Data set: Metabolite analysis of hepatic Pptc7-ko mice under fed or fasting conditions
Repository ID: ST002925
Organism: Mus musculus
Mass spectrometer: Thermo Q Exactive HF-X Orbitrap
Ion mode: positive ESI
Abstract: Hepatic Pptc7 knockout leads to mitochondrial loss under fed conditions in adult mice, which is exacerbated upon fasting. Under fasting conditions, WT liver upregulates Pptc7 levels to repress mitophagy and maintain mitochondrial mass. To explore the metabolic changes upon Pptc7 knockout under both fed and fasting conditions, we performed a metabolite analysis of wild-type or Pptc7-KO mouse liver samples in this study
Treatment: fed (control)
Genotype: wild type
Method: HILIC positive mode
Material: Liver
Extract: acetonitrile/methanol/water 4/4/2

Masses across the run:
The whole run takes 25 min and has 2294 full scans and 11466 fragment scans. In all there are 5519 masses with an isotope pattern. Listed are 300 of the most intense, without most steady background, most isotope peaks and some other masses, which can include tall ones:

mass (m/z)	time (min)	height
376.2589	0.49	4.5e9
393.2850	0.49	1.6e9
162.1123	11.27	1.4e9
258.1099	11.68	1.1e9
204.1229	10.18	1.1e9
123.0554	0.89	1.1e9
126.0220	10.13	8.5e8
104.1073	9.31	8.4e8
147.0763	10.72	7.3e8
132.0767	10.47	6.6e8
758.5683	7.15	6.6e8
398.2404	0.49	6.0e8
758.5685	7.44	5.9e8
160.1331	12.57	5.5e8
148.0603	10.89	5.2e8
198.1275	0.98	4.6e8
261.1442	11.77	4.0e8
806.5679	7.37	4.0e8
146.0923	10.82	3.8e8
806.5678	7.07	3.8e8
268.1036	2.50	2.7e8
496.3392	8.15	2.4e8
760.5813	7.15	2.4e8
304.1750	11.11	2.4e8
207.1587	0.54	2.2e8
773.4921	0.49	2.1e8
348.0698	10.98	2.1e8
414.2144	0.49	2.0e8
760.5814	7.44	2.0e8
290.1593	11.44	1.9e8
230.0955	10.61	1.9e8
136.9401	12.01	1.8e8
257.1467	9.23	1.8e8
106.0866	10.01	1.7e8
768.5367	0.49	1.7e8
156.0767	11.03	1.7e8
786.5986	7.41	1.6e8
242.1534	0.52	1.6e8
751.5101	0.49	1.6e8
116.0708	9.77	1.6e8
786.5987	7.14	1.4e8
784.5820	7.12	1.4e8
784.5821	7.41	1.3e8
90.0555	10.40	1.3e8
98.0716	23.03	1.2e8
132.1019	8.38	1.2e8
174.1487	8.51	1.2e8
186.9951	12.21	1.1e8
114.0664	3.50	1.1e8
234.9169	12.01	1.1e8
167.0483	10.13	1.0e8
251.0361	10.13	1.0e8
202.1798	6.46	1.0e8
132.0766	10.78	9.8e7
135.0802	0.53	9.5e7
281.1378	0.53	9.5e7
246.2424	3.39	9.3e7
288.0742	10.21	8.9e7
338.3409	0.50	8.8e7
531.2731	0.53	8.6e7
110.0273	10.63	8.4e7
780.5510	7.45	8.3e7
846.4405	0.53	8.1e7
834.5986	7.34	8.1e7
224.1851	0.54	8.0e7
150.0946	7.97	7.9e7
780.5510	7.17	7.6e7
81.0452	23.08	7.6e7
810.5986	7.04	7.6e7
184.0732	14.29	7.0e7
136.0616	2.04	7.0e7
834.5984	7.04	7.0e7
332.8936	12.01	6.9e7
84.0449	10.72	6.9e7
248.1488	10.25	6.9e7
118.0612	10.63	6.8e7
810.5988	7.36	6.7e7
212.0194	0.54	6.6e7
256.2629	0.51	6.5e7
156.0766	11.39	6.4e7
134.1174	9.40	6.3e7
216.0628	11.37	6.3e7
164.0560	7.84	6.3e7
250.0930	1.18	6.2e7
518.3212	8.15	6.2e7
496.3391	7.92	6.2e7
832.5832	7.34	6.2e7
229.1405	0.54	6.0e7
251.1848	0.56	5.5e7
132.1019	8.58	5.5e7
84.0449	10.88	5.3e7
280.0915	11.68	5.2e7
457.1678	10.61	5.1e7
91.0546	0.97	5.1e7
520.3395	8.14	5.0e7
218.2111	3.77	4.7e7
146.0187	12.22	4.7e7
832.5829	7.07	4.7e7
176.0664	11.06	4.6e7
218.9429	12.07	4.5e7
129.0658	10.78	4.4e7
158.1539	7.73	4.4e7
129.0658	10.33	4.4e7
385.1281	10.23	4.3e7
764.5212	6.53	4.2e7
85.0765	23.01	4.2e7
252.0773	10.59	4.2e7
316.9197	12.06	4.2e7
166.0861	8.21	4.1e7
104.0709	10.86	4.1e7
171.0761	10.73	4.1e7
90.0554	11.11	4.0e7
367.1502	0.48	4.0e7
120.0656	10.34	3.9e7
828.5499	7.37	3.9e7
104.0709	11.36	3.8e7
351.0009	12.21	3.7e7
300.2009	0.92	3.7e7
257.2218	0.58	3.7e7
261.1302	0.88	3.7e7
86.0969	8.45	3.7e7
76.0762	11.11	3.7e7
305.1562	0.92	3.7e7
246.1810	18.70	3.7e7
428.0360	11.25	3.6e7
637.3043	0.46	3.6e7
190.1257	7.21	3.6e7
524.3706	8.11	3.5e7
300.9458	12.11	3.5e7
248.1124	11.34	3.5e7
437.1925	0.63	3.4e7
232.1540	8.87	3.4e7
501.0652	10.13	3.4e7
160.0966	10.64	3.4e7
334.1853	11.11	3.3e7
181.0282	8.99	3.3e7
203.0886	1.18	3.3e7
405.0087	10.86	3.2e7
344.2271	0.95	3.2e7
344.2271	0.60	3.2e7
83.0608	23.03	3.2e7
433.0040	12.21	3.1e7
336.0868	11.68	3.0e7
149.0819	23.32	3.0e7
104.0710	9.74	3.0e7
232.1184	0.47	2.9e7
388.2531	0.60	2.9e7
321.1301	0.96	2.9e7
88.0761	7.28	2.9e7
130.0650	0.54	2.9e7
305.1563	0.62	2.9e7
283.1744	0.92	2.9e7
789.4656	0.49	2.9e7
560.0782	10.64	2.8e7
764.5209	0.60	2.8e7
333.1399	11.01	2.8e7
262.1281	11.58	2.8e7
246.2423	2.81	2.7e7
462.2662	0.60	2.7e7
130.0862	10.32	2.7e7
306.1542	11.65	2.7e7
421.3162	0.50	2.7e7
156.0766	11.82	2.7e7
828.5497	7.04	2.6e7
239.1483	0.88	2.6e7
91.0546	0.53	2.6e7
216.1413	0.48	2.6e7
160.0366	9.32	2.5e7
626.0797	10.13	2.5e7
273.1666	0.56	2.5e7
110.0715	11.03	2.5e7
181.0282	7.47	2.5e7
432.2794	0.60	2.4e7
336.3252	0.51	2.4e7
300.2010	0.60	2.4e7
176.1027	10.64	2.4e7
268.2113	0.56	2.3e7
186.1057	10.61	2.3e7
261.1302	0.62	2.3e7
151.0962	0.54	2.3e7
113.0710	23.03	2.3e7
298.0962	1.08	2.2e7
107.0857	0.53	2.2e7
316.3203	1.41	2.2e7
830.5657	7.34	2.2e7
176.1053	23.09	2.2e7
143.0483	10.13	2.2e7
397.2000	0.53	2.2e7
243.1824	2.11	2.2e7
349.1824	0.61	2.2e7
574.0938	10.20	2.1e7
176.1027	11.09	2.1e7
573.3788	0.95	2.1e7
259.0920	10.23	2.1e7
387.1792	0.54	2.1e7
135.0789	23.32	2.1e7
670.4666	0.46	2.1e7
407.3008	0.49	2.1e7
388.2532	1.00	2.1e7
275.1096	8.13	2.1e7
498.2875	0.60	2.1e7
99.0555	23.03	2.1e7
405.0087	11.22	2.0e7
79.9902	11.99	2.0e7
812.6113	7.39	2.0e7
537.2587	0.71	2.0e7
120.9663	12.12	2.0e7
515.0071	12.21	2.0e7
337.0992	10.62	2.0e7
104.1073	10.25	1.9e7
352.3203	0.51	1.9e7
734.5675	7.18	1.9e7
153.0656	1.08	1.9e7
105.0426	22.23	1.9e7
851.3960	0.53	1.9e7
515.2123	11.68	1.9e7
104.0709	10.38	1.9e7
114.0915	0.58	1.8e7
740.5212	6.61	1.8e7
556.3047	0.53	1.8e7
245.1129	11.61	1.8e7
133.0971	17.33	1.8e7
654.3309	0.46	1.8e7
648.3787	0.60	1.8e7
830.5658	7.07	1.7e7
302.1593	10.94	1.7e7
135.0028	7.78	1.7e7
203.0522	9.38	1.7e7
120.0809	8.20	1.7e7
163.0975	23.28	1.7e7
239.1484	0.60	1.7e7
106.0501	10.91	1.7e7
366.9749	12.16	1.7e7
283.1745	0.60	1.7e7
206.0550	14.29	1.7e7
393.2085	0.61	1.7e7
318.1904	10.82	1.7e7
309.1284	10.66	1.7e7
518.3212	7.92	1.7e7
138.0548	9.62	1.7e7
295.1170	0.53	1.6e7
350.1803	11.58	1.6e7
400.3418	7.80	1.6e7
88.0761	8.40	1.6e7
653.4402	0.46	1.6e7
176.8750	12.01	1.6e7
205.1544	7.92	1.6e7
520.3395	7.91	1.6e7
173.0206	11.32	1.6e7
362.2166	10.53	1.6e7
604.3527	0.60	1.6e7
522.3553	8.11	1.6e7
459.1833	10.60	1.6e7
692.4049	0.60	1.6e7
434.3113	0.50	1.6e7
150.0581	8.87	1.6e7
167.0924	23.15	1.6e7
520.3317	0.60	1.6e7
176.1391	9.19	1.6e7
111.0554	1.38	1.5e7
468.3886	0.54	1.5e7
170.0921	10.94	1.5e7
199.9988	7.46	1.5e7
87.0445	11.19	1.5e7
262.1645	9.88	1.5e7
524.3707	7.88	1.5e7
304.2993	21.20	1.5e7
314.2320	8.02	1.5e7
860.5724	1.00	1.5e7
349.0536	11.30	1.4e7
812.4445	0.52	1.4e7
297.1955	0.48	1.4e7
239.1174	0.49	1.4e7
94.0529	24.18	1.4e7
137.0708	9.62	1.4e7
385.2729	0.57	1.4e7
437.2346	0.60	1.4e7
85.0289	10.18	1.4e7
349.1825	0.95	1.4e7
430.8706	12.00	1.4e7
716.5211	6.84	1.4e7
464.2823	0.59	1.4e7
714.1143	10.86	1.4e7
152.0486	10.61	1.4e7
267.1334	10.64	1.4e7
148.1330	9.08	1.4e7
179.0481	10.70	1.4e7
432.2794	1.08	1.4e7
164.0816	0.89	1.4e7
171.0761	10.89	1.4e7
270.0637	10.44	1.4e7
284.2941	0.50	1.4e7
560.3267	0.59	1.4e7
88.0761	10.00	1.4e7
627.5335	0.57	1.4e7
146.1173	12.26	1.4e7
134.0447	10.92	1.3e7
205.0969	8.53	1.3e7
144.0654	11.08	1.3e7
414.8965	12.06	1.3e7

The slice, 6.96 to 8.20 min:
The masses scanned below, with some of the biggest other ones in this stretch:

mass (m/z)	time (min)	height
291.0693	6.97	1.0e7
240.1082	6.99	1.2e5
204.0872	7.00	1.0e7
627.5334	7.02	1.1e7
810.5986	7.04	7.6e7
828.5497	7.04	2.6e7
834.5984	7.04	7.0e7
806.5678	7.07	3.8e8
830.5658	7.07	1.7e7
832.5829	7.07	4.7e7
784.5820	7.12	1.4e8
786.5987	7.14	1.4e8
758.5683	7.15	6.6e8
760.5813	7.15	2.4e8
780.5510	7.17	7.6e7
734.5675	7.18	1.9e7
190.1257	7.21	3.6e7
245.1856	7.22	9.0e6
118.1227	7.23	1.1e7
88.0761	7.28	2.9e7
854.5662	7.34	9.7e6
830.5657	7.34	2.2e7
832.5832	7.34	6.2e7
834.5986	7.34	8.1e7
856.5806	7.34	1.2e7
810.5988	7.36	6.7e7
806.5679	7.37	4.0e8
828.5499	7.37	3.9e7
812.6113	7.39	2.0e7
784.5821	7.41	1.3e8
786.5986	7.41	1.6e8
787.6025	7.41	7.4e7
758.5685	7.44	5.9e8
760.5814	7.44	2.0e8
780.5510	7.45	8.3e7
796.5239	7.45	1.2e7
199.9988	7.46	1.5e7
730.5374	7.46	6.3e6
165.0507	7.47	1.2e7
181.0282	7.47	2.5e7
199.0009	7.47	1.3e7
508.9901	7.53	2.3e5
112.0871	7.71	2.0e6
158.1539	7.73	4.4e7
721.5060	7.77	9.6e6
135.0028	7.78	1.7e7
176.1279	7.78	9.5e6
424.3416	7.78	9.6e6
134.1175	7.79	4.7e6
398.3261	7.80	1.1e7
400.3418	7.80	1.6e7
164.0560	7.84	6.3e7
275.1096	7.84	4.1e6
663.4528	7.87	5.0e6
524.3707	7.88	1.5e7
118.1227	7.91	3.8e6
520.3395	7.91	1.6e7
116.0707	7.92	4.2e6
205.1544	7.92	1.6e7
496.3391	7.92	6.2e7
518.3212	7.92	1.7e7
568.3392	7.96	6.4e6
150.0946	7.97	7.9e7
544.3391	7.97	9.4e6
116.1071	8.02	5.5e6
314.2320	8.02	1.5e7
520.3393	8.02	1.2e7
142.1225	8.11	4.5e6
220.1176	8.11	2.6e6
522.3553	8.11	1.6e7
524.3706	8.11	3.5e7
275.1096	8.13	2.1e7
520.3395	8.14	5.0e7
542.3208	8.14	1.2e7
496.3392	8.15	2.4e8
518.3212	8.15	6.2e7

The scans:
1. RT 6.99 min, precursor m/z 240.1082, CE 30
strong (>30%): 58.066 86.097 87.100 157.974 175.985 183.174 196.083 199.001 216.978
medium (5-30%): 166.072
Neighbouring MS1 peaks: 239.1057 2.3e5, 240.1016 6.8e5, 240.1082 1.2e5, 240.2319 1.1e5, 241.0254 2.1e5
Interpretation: By mass alone: 166.072 C6H8N5O+. The spectrum may be mixed.

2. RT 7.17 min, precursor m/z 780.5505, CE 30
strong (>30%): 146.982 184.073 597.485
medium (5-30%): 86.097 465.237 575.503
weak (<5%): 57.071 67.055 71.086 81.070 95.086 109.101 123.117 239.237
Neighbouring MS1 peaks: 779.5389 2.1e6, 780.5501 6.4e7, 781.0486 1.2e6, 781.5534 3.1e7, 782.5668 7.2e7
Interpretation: C42H80NNaO8P+; most likely C42H80NO8P as [M+Na]+. No structure assigned. Confidence 0.97. Likely class: Glycerophospholipids.
Peak formulas, by exact mass: 465.237: C23H39NaO6P+; 146.982: C2H5NaO4P+; 95.086: C7H11+; 86.097: C5H12N+; 81.070: C6H9+

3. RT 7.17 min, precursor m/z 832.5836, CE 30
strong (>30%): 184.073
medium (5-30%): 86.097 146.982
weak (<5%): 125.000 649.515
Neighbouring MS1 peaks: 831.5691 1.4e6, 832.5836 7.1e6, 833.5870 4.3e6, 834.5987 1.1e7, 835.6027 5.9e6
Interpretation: C48H83NO8P+; most likely C48H82NO8P as [M+H]+. No structure assigned. Confidence 0.99. Likely class: Glycerophospholipids.
Peak formulas, by exact mass: 184.073: C5H15NO4P+; 86.097: C5H12N+

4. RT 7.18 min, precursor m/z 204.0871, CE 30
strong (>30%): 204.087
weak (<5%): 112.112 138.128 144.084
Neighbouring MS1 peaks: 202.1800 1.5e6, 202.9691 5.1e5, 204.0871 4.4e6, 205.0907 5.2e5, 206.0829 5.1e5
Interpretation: The ion is C9H18NS2+. Confidence 0.96.
Peak formulas, by exact mass: 204.087: C9H18NS2+ (precursor); 144.084: C7H14NS+; 138.128: C9H16N+; 112.112: C7H14N+

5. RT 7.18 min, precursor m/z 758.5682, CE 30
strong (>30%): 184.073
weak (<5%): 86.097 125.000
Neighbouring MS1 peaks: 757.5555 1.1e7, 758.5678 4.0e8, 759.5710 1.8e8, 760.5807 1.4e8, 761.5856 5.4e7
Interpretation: Comes out with scan 2, and the two masses fit one molecule, C42H80NO8P, as [M+Na]+ there and [M+H]+ here. Lipid PC 34:2 (C42H80NO8P, [M+H]+); chains and positions are not fixed. Confidence 0.99.
Peak formulas, by exact mass: 184.073: C5H15NO4P+; 86.097: C5H12N+

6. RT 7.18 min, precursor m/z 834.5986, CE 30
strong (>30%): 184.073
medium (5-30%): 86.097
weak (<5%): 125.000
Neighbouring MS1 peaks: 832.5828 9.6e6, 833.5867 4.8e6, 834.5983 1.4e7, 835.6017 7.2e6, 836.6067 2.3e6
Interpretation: Lipid: PC 40:6 (C48H84NO8P, [M+H]+).
Peak formulas, by exact mass: 184.073: C5H15NO4P+; 86.097: C5H12N+

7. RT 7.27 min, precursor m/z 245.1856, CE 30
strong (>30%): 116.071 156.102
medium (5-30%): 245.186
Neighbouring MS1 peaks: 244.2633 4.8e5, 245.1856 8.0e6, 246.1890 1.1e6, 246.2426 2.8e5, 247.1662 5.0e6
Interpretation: Tentative composition C12H25N2O3+. Confidence 0.80.
Peak formulas, by exact mass: 245.186: C12H25N2O3+ (precursor); 156.102: C8H14NO2+; 116.071: C5H10NO2+

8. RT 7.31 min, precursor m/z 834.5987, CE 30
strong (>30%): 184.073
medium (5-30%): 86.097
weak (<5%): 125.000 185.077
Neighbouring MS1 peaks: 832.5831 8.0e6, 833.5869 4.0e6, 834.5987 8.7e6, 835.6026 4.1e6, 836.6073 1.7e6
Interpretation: PC 40:6, C48H84NO8P, [M+H]+; phosphatidylcholine by its class-specific fragments.
Peak formulas, by exact mass: 184.073: C5H15NO4P+; 86.097: C5H12N+

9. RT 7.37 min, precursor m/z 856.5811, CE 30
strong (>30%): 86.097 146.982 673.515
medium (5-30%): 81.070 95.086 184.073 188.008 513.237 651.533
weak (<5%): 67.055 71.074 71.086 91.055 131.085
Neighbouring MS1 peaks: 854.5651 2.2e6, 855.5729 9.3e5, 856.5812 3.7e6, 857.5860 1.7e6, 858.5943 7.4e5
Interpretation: Appears at about the same time as scan 8, and together they fit one molecule, C48H84NO8P, as [M+H]+ there and [M+Na]+ here. So this ion is probably C48H84NNaO8P+.
Peak formulas, by exact mass: 673.515: C36H75NaO7P+; 513.237: C27H39NaO6P+; 188.008: C4H8NNaO4P+; 146.982: C2H5NaO4P+; 95.086: C7H11+; 91.055: C7H7+; 86.097: C5H12N+; 81.070: C6H9+

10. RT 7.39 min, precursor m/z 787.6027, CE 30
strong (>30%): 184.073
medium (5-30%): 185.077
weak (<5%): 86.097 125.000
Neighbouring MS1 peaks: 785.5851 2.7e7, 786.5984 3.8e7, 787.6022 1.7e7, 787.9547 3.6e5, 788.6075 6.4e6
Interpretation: The ion is C44H85NO8P+. Confidence 0.98. Likely class: Glycerophospholipids. The selected precursor is its M+1 isotope peak.

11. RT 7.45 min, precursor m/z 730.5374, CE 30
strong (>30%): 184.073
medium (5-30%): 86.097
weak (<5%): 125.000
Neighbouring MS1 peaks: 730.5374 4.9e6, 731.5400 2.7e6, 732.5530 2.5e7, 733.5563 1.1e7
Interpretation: C40H77NO8P+; most likely C40H76NO8P as [M+H]+. No structure assigned. Confidence 0.81.
Peak formulas, by exact mass: 184.073: C5H15NO4P+; 86.097: C5H12N+

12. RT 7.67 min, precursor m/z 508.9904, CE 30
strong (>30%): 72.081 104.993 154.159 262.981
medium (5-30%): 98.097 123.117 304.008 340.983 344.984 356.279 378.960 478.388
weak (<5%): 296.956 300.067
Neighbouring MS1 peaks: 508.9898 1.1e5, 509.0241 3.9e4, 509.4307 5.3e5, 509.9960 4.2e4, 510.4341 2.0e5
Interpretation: Likely inorganic or metal-containing ion. This scan alone may not settle the call. Confidence 0.78. The spectrum may be mixed.

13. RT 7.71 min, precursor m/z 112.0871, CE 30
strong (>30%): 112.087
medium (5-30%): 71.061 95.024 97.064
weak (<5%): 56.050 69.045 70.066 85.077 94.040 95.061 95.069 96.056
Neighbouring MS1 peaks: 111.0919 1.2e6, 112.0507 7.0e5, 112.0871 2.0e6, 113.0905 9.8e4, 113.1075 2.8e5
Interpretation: Tentative composition C5H10N3+. This spectrum alone may not be enough to confirm it. Confidence 0.75.
Peak formulas, by exact mass: 112.087: C5H10N3+ (precursor); 96.056: C4H6N3+; 95.061: C5H7N2+; 85.077: C4H9N2+; 71.061: C3H7N2+; 70.066: C4H8N+; 69.045: C3H5N2+; 56.050: C3H6N+

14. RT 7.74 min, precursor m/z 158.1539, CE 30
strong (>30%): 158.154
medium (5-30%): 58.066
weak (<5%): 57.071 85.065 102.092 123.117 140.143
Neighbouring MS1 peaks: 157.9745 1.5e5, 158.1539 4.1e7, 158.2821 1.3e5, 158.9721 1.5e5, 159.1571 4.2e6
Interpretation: Likely 2,2,6,6-Tetramethyl-4-piperidinol, CC1(C)CC(O)CC(C)(C)N1 (C9H19NO, [M+H]+). Confidence 0.77.
Peak formulas, by exact mass: 158.154: C9H20NO+ (precursor); 140.143: C9H18N+; 123.117: C9H15+; 102.092: C5H12NO+; 85.065: C5H9O+; 58.066: C3H8N+; 57.071: C4H9+
Chance of each structure for C9H19NO [M+H]+: 2,2,6,6-Tetramethyl-4-piperidinol, CC1(C)CC(O)CC(C)(C)N1 (0.77); none of these (0.23)

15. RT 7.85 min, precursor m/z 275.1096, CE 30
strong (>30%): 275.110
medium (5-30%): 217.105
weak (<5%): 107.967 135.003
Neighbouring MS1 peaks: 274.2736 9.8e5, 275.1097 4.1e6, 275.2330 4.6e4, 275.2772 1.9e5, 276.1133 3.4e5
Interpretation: Tentative composition C10H20NaO7+. Confidence 0.82.
Peak formulas, by exact mass: 275.110: C10H20NaO7+ (precursor); 217.105: C8H18NaO5+

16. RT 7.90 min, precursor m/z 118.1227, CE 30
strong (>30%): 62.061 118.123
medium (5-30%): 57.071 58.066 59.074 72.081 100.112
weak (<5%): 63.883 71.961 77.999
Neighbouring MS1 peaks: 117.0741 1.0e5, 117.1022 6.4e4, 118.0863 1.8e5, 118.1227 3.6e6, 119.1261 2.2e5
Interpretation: C6H16NO+; most likely C6H15NO as [M+H]+. No structure assigned. Confidence 0.98.
Peak formulas, by exact mass: 118.123: C6H16NO+ (precursor); 100.112: C6H14N+; 72.081: C4H10N+; 62.061: C2H8NO+; 58.066: C3H8N+; 57.071: C4H9+
Chance of each structure for C6H15NO [M+H]+: 2-(butan-2-ylamino)ethanol, CCC(C)NCCO (0.36); none of these (0.64)

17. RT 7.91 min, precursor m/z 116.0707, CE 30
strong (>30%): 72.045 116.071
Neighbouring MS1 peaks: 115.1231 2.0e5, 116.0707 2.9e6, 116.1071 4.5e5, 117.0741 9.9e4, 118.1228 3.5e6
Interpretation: The ion is C5H10NO2+. Confidence 0.95.
Peak formulas, by exact mass: 116.071: C5H10NO2+ (precursor); 72.045: C3H6NO+

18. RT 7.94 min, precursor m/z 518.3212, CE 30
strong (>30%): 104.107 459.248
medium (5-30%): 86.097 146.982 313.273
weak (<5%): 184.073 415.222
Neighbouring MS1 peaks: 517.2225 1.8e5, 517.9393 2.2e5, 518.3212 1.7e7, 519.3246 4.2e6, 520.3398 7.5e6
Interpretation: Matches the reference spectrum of LPC 16:0: C24H50NO7P, ion [M+Na]+. (lysophosphatidylcholine).
Peak formulas, by exact mass: 459.248: C21H41NaO7P+; 415.222: C19H37NaO6P+; 313.273: C19H37O3+; 146.982: C2H5NaO4P+; 104.107: C5H14NO+; 86.097: C5H12N+

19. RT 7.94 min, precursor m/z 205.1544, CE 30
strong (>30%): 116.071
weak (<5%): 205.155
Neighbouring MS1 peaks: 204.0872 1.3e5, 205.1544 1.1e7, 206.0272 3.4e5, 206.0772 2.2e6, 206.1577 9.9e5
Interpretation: The ion is C9H21N2O3+. Confidence 0.99.
Peak formulas, by exact mass: 205.155: C9H21N2O3+ (precursor); 116.071: C5H10NO2+

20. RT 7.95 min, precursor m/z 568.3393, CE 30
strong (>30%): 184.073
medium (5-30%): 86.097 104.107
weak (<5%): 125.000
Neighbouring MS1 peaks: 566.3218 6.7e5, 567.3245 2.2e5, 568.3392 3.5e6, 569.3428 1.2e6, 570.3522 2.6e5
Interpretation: LPC 22:6, C30H50NO7P, [M+H]+; lysophosphatidylcholine by its class-specific fragments.
Peak formulas, by exact mass: 184.073: C5H15NO4P+; 104.107: C5H14NO+; 86.097: C5H12N+

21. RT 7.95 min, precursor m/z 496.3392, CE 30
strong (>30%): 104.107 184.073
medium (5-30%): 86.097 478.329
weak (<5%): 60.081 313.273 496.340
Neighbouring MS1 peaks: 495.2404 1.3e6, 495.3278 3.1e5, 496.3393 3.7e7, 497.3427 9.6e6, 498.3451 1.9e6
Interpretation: Comes out with scan 18, and together they fit one molecule, C24H50NO7P, as [M+Na]+ there and [M+H]+ here. [M+H]+ of LPC 16:0, C24H50NO7P (rule-based lipid annotation).
Peak formulas, by exact mass: 496.340: C24H51NO7P+ (precursor); 478.329: C24H49NO6P+; 184.073: C5H15NO4P+; 104.107: C5H14NO+; 86.097: C5H12N+

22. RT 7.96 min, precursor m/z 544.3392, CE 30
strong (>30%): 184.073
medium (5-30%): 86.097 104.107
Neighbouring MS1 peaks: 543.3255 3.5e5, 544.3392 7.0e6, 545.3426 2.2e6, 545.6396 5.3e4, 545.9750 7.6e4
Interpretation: [M+H]+ of LPC 20:4, C28H50NO7P (rule-based lipid annotation).
Peak formulas, by exact mass: 184.073: C5H15NO4P+; 104.107: C5H14NO+; 86.097: C5H12N+

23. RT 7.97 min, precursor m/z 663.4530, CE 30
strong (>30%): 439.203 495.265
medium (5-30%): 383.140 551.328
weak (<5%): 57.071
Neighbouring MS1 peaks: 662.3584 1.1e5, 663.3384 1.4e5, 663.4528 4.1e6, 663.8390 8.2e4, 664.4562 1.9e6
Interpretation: Putatively Tris(2,4-di-tert-butylphenyl)phosphate (C42H63O4P, [M+H]+): CC(C)(C)c1ccc(OP(=O)(Oc2ccc(C(C)(C)C)cc2C(C)(C)C)Oc2ccc(C(C)(C)C)cc2C(C)(C)C)c(C(C)(C)C)c1. Belongs to Organic acids and derivatives > Organic phosphoric acids and derivatives.
Peak formulas, by exact mass: 551.328: C34H48O4P+; 495.265: C30H40O4P+; 439.203: C26H32O4P+; 383.140: C22H24O4P+

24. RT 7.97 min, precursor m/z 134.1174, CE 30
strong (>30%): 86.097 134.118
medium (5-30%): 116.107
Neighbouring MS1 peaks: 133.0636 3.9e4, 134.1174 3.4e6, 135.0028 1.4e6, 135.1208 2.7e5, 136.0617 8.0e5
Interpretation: The ion is C6H16NO2+. Confidence 1.00. Likely class: Organonitrogen compounds.
Peak formulas, by exact mass: 134.118: C6H16NO2+ (precursor); 116.107: C6H14NO+; 86.097: C5H12N+

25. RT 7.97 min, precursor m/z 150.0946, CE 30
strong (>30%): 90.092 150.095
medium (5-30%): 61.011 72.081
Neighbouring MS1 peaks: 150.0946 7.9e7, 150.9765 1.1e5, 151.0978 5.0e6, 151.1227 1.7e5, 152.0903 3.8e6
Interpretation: C6H16NOS+; most likely C6H15NOS as [M+H]+. No structure assigned. Confidence 0.94.
Peak formulas, by exact mass: 150.095: C6H16NOS+ (precursor); 90.092: C4H12NO+; 72.081: C4H10N+; 61.011: C2H5S+
Chance of each structure for C6H15NOS [M+H]+: 2-[ethyl(2-sulfanylethyl)amino]ethanol, CCN(CCO)CCS (0.10); 3-(2-sulfanylethylamino)butan-2-ol, CC(O)C(C)NCCS (0.04); none of these (0.86)

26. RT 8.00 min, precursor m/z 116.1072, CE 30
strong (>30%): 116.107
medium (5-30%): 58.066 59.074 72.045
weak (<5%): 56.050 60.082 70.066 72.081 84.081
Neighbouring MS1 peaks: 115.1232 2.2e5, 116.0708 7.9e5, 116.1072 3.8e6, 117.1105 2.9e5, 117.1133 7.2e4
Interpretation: The ion is C6H14NO+. Confidence 1.00.
Peak formulas, by exact mass: 116.107: C6H14NO+ (precursor); 84.081: C5H10N+; 72.081: C4H10N+; 72.045: C3H6NO+; 58.066: C3H8N+; 56.050: C3H6N+
Chance of each structure for C6H14NO [M]+: Acetonyltrimethylammonium, CC(=O)C[N+](C)(C)C (0.36); 2-methoxyethenyl(trimethyl)azanium, COC=C[N+](C)(C)C (0.04); trimethyl(prop-2-enoxy)azanium, C=CCO[N+](C)(C)C (0.03); none of these (0.57)

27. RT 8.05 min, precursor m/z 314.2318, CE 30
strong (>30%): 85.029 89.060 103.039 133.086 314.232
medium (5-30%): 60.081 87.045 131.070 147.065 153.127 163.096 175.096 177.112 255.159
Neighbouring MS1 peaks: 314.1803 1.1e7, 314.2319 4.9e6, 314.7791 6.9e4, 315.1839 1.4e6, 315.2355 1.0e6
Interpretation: The ion is C17H32NO4+. This scan alone may not settle the call. Confidence 0.98. The spectrum may be mixed.
Peak formulas, by exact mass: 314.232: C17H32NO4+ (precursor); 255.159: C14H23O4+; 175.096: C8H15O4+; 163.096: C7H15O4+; 153.127: C10H17O+; 147.065: C6H11O4+; 131.070: C6H11O3+; 103.039: C4H7O3+; 87.045: C4H7O2+; 85.029: C4H5O2+; 60.081: C3H10N+

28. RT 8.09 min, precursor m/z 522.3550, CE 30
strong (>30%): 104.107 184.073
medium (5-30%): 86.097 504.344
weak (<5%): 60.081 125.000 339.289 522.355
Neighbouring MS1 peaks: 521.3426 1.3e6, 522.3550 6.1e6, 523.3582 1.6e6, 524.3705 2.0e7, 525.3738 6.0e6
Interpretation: LPC 18:1, C26H52NO7P, [M+H]+; lysophosphatidylcholine by its class-specific fragments. The chain is known only by its carbons and double bonds.
Peak formulas, by exact mass: 522.355: C26H53NO7P+ (precursor); 504.344: C26H51NO6P+; 184.073: C5H15NO4P+; 104.107: C5H14NO+; 86.097: C5H12N+

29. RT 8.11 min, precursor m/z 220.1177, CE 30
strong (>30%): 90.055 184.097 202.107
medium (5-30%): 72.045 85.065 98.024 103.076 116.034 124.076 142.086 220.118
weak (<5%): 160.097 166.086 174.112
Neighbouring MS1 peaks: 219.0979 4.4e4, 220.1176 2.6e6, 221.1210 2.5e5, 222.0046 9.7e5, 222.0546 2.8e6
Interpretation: Putatively pantothenic acid (C9H17NO5, [M+H]+): CC(C)(CO)C(O)C(=O)NCCC(=O)O. Class: Organic oxygen compounds / Organooxygen compounds.
Peak formulas, by exact mass: 220.118: C9H18NO5+ (precursor); 202.107: C9H16NO4+; 184.097: C9H14NO3+; 174.112: C8H16NO3+; 166.086: C9H12NO2+; 160.097: C7H14NO3+; 142.086: C7H12NO2+; 124.076: C7H10NO+; 116.034: C4H6NO3+; 103.076: C5H11O2+; 98.024: C4H4NO2+; 90.055: C3H8NO2+; 85.065: C5H9O+; 72.045: C3H6NO+

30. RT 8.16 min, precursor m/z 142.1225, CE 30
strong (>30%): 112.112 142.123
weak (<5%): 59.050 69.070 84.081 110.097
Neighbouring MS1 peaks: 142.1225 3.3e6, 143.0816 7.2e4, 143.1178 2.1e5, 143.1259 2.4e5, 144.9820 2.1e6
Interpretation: The ion is C8H16NO+. Confidence 0.99.
Peak formulas, by exact mass: 142.123: C8H16NO+ (precursor); 112.112: C7H14N+; 110.097: C7H12N+; 84.081: C5H10N+

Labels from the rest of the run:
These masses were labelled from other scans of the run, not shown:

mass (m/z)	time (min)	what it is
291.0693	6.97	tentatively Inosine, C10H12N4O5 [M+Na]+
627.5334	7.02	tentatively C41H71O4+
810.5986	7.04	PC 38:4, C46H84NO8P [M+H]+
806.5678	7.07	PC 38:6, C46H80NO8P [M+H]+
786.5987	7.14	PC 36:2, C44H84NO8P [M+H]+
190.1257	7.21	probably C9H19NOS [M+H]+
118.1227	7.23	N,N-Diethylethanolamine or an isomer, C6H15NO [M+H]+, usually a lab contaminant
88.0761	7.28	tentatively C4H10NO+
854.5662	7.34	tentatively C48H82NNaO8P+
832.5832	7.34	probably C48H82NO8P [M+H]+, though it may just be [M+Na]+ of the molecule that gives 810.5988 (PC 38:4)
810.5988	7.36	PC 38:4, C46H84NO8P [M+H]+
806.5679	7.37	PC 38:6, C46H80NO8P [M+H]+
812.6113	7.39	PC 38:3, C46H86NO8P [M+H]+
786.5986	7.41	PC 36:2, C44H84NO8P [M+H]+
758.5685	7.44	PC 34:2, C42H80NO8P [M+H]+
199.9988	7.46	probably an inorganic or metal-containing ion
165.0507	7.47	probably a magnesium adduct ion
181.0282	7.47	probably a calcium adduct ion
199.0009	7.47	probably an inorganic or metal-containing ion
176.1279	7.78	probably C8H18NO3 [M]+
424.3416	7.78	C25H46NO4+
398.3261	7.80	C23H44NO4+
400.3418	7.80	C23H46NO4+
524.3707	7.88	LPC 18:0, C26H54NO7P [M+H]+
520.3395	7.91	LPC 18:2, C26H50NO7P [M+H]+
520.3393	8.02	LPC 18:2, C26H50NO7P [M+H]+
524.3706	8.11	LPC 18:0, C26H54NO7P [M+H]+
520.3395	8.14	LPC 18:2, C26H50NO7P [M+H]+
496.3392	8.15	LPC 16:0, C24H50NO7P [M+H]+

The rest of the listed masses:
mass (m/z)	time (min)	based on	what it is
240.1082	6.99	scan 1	unlabelled
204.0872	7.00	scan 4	C9H18NS2+
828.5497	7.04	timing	probably [M+Na]+ of the molecule that gives 806.5678 (PC 38:6)
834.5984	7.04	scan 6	PC 40:6, C48H84NO8P [M+H]+
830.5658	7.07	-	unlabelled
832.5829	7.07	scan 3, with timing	probably C48H82NO8P [M+H]+, though it may just be [M+Na]+ of the molecule that gives 810.5986 (PC 38:4)
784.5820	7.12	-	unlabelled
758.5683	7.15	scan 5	PC 34:2, C42H80NO8P [M+H]+
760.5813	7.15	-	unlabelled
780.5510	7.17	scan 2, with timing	probably [M+Na]+ of the molecule that gives 758.5683 (PC 34:2)
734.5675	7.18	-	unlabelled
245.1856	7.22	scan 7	tentatively C12H25N2O3+
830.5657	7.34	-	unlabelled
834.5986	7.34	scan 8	PC 40:6, C48H84NO8P [M+H]+
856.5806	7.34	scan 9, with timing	probably [M+Na]+ of the molecule that gives 834.5986 (PC 40:6)
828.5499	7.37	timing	probably [M+Na]+ of the molecule that gives 806.5679 (PC 38:6)
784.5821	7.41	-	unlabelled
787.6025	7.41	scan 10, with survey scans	probably an isotope peak of 786.5986
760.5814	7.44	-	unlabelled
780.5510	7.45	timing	probably [M+Na]+ of the molecule that gives 758.5685 (PC 34:2)
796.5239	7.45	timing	probably [M+K]+ of the molecule that gives 758.5685 (PC 34:2)
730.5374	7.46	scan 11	probably C40H76NO8P [M+H]+
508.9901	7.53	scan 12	probably an inorganic or metal-containing ion
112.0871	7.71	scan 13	tentatively C5H10N3+
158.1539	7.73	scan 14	likely 2,2,6,6-Tetramethyl-4-piperidinol, C9H19NO [M+H]+, usually a lab contaminant
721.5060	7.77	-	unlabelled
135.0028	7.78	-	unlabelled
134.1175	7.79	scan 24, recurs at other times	C6H16NO2+ (perhaps background, or a peak's tail)
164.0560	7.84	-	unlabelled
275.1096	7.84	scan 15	tentatively C10H20NaO7+
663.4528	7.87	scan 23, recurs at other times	putatively Tris(2,4-di-tert-butylphenyl)phosphate, C42H63O4P [M+H]+, usually a lab contaminant (perhaps background, or a peak's tail)
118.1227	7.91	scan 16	probably C6H15NO [M+H]+
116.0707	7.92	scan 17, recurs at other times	C5H10NO2+ (perhaps background, or a peak's tail)
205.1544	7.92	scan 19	C9H21N2O3+
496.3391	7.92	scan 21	LPC 16:0, C24H50NO7P [M+H]+
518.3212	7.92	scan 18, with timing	probably [M+Na]+ of the molecule that gives 496.3391 (LPC 16:0)
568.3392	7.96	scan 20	LPC 22:6, C30H50NO7P [M+H]+
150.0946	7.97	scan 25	probably C6H15NOS [M+H]+
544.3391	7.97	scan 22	LPC 20:4, C28H50NO7P [M+H]+
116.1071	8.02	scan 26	C6H14NO+
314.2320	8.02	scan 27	probably C17H32NO4+ (the spectrum may be mixed)
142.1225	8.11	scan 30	C8H16NO+
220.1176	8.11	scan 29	putatively pantothenic acid, C9H17NO5 [M+H]+
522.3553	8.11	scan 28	LPC 18:1, C26H52NO7P [M+H]+
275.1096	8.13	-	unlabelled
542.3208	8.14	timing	probably [M+Na]+ of the molecule that gives 520.3395 (LPC 18:2)
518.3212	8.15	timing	probably [M+Na]+ of the molecule that gives 496.3392 (LPC 16:0)

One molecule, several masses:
- At 7.07 min, 2 masses probably come from one molecule, PC 38:6 (C46H80NO8P): 806.5678 [M+H]+ and 828.5497 [M+Na]+.
- At 7.15 min, 2 masses probably come from one molecule, PC 34:2 (C42H80NO8P): 758.5683 [M+H]+ and 780.5510 [M+Na]+.
- At 7.34 min, 2 masses probably come from one molecule, PC 40:6 (C48H84NO8P): 834.5986 [M+H]+ and 856.5806 [M+Na]+.
- At 7.37 min, 2 masses probably come from one molecule, PC 38:6 (C46H80NO8P): 806.5679 [M+H]+ and 828.5499 [M+Na]+.
- At 7.44 min, 3 masses probably come from one molecule, PC 34:2 (C42H80NO8P): 758.5685 [M+H]+, 780.5510 [M+Na]+ and 796.5239 [M+K]+.
- At 7.92 min, 2 masses probably come from one molecule, LPC 16:0 (C24H50NO7P): 496.3391 [M+H]+ and 518.3212 [M+Na]+.
- At 8.14 min, 2 masses probably come from one molecule, LPC 18:2 (C26H50NO7P): 520.3395 [M+H]+ and 542.3208 [M+Na]+.
- At 8.15 min, 2 masses probably come from one molecule, LPC 16:0 (C24H50NO7P): 496.3392 [M+H]+ and 518.3212 [M+Na]+.